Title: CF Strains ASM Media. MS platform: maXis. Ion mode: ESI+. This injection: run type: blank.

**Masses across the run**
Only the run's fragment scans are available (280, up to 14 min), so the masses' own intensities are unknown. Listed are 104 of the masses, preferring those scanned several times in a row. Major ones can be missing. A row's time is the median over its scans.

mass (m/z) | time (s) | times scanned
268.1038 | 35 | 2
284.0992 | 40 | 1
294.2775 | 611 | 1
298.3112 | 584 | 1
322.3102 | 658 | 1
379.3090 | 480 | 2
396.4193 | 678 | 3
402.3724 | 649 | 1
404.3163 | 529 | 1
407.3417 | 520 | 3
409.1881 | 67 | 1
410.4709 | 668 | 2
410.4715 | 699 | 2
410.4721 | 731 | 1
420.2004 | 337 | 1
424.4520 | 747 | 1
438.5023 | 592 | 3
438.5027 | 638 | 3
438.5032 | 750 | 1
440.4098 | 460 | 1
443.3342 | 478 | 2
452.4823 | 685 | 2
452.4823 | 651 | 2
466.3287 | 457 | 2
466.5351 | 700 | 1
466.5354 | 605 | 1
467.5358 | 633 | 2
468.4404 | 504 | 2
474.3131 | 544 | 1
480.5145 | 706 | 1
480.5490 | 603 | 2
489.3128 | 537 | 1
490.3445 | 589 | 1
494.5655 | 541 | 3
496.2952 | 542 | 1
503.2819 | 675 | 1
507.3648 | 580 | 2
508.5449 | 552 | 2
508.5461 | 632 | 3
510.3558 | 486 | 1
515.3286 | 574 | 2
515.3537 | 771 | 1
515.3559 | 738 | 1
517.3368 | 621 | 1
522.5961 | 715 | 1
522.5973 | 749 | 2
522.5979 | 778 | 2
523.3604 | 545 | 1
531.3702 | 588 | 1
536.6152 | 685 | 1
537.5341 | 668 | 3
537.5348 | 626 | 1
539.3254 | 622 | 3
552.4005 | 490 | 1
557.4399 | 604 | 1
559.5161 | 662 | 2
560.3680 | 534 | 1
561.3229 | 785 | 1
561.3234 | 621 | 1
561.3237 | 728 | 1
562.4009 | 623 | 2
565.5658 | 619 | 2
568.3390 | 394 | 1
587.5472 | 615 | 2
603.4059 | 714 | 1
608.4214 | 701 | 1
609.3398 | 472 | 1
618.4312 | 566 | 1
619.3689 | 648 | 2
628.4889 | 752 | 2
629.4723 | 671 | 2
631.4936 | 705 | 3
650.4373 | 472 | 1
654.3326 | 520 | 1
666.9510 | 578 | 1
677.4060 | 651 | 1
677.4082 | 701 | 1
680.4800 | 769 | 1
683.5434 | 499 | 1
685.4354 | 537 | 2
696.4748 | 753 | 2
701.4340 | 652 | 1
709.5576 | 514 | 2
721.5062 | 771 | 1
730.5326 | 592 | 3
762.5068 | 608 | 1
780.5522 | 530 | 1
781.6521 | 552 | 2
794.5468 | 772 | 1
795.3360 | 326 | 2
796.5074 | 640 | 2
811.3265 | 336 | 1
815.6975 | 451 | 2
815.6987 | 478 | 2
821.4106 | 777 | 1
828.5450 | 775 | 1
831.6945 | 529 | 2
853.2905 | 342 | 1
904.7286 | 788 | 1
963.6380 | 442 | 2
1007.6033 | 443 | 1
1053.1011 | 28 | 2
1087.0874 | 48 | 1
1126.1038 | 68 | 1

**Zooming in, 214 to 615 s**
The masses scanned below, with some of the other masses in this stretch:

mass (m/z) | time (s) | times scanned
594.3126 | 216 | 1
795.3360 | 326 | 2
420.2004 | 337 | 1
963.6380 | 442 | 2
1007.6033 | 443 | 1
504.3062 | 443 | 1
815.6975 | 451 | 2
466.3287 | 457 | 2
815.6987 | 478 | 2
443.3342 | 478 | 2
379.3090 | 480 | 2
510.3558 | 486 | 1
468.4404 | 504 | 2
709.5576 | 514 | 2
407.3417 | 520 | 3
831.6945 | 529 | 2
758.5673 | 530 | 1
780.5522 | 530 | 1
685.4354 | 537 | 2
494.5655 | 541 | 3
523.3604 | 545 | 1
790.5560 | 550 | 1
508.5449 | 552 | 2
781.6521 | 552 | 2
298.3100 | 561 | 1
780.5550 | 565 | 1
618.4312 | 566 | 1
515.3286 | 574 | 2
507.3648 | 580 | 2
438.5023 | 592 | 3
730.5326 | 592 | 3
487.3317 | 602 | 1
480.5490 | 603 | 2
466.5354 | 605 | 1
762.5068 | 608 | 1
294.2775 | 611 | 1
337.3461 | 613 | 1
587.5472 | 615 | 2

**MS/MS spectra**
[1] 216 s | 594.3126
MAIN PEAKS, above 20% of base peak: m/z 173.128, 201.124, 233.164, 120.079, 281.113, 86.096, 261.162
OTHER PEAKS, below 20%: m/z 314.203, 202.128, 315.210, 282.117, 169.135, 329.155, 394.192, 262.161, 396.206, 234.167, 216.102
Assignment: Ion formula probably C28H44N5O9+. Estimated probability 0.57.
Assigned peaks:
- 86.096: C5H12N+
- 173.128: C8H17N2O2+
- 201.124: C9H17N2O3+
- 216.102: C13H14NO2+
- 233.164: C14H21N2O+
- 261.162: C15H21N2O2+
- 262.161: C19H20N+
- 281.113: C13H17N2O5+
- 314.203: C10H28N5O6+
- 315.210: C24H27+
- 329.155: C11H25N2O9+
- 394.192: C14H28N5O8+
Structure candidates for C28H43N5O9 [M+H]+, most likely first:
- 0.09 CCC(C)C(NC(=O)C(NC(=O)C(N)C(C)O)C(C)C)C(=O)NC(Cc1ccccc1)C(=O)NC(CC(=O)O)C(=O)O (in silico)
- 0.03 CC(C)CC(NC(=O)C(NC(=O)C(N)CCC(=O)O)C(C)C)C(=O)NC(Cc1ccccc1)C(=O)NC(CO)C(=O)O
- 0.88 not listed

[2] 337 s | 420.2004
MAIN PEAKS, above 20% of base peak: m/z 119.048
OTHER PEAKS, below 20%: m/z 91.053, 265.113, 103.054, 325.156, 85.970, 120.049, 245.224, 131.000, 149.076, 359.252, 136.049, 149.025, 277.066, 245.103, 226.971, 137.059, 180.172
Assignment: Ion formula probably C22H30NO7+. Another ion of the same compound would help confirm this. Estimated probability 0.58.
Assigned peaks:
- 103.054: C8H7+
- 119.048: C8H7O+
- 137.059: C8H9O2+
- 149.025: C8H5O3+
- 245.103: C11H17O6+

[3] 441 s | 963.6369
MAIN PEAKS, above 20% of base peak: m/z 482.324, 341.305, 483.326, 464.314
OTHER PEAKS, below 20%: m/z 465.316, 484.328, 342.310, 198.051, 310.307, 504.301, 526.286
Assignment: Ion formula C46H97N2O14P2+; adduct and structure open. Estimated probability 0.95. Likely class: Glycerophospholipids.
Assigned peaks:
- 341.305: C21H41O3+

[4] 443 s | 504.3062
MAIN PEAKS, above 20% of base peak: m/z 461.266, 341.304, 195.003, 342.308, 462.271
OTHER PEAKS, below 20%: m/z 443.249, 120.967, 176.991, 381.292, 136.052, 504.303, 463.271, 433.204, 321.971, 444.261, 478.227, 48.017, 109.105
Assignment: Probably LPE 18:0, C23H48NO7P, as [M+Na]+. Estimated probability 0.81.
Assigned peaks:
- 120.967: C2H2O4P+
- 195.003: C3H9NaO6P+
- 341.304: C21H41O3+
- 461.266: C21H43NaO7P+
- 504.303: precursor

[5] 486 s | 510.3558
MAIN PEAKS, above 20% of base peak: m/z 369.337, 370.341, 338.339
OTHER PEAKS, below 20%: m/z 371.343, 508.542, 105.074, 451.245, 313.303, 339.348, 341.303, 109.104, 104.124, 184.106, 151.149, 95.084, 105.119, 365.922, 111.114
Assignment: Ion formula C25H53NO7P+; adduct and structure open. Estimated probability 0.98. Likely class: Glycerophospholipids.
Assigned peaks:
- 95.084: C7H11+
- 151.149: C11H19+
- 338.339: C22H44NO+
- 341.303: C21H41O3+
- 369.337: C23H45O3+

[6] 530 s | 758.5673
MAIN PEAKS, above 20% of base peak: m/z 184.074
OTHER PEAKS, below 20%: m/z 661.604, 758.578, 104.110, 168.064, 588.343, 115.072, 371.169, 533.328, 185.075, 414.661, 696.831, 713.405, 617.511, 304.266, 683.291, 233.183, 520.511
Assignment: Level 3: PC 34:2 | C42H80NO8P | [M+H]+.
Assigned peaks:
- 184.074: C5H15NO4P+
- 304.266: C20H34NO+
- 520.511: C34H66NO2+
- 533.328: C27H50O8P+
- 758.578: precursor

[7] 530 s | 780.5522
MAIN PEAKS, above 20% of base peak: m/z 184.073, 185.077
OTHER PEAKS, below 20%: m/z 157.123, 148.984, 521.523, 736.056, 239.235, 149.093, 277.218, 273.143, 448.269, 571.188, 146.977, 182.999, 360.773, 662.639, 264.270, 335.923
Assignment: Elutes with scan 6, and together they fit one molecule, C42H80NO8P, as [M+H]+ there and [M+Na]+ here. That would make the ion C42H80NNaO8P+.
Assigned peaks:
- 149.093: C8H14NaO+
- 157.123: C9H17O2+
- 264.270: C18H34N+
- 277.218: C18H29O2+

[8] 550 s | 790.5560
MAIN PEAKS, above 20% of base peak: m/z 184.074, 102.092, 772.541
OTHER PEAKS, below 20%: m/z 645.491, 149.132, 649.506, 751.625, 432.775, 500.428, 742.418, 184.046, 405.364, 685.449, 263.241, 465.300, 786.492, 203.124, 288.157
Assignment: Ion formula probably C42H81NO10P+. Estimated probability 0.57.
Assigned peaks:
- 102.092: C5H12NO+
- 149.132: C11H17+
- 184.046: C4H10NO7+
- 184.074: C5H15NO4P+
- 465.300: C23H46O7P+
- 500.428: C29H58NO5+
- 649.506: C39H69O7+

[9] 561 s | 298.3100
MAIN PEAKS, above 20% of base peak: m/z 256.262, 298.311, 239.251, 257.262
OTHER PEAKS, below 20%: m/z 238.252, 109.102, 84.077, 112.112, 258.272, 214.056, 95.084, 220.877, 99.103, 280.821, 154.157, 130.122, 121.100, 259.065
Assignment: Ion formula C19H40NO+; adduct and structure open. Estimated probability 0.92.
Assigned peaks:
- 95.084: C7H11+
- 109.102: C8H13+
- 112.112: C7H14N+
- 121.100: C9H13+
- 130.122: C7H16NO+
- 238.252: C16H32N+
- 256.262: C16H34NO+
- 298.311: precursor
Structure candidates for C19H39NO [M+H]+, most likely first:
- 0.17 Hexadecanoic acid propylamide, CCCCCCCCCCCCCCCC(=O)NCCC
- 0.83 not listed

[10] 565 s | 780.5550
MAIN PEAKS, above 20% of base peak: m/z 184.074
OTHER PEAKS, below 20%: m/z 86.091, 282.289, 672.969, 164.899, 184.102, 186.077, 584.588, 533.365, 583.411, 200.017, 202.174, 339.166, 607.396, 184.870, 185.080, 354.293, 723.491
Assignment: Level 3: PC 36:5 | C44H78NO8P | [M+H]+.
Assigned peaks:
- 184.074: C5H15NO4P+
- 186.077: C8H12NO4+
- 583.411: C33H60O6P+
- 723.491: C41H72O8P+

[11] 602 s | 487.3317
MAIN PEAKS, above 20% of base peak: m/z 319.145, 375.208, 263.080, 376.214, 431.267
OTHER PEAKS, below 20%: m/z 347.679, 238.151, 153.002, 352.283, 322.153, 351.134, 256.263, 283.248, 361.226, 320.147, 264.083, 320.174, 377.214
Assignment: Ion formula probably C30H48O3P+.

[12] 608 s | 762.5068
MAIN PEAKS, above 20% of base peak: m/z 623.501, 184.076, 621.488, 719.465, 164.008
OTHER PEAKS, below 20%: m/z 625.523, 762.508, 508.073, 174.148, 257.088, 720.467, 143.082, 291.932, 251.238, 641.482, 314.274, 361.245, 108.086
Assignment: Ion formula C41H74NNaO8P+; adduct and structure open. Estimated probability 0.91. Likely class: Glycerophospholipids. Another ion of the same compound would help confirm this.
Assigned peaks:
- 164.008: C2H8NNaO4P+
- 174.148: C9H20NO2+
- 184.076: C12H10NO+
- 251.238: C17H31O+
- 719.465: C39H69NaO8P+
- 762.508: precursor

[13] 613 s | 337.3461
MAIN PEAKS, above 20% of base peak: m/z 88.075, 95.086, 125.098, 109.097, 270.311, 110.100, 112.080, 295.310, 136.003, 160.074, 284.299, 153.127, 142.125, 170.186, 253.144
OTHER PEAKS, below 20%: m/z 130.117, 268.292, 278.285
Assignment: Ion formula probably C23H45O+. Another ion of the same compound would help confirm this. Much of the strong signal is not assigned to this ion.

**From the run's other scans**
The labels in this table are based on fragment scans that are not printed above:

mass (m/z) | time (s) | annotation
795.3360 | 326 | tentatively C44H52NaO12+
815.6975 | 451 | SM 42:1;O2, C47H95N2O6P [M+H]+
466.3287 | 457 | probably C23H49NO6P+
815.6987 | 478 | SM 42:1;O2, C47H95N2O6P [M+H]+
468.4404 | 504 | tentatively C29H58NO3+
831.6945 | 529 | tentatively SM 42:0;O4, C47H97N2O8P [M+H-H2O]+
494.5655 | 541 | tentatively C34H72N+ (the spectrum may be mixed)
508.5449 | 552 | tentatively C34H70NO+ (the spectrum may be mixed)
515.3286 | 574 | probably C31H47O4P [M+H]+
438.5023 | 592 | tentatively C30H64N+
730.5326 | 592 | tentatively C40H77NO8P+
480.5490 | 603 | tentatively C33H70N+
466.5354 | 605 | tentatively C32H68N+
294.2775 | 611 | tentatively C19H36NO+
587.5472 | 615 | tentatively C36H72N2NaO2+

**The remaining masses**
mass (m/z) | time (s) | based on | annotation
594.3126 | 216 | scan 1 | tentatively C28H44N5O9+
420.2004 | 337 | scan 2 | tentatively C22H30NO7+
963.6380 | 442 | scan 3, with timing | probably [2M+H]+ of the molecule that gives 504.3062 (likely LPE 18:0)
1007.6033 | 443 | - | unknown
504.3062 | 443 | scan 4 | likely LPE 18:0, C23H48NO7P [M+Na]+
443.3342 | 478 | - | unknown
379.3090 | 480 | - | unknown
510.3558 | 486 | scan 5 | C25H53NO7P+
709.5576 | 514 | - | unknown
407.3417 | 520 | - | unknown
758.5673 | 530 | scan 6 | PC 34:2, C42H80NO8P [M+H]+
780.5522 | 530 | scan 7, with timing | probably [M+Na]+ of the molecule that gives 758.5673 (PC 34:2)
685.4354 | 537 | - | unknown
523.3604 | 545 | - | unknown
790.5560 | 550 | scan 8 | tentatively C42H81NO10P+
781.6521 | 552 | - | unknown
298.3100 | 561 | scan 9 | C19H40NO+
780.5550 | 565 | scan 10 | PC 36:5, C44H78NO8P [M+H]+
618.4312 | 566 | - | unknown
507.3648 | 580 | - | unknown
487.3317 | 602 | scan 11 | tentatively C30H48O3P+
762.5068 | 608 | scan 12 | probably C41H74NNaO8P+
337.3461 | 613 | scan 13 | tentatively C23H45O+ (the spectrum may be mixed)

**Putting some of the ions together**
- At 443 s, 2 masses probably come from one molecule, likely LPE 18:0 (C23H48NO7P): 504.3062 [M+Na]+ and 963.6380 [2M+H]+.
- At 530 s, 2 masses probably come from one molecule, PC 34:2 (C42H80NO8P): 758.5673 [M+H]+ and 780.5522 [M+Na]+.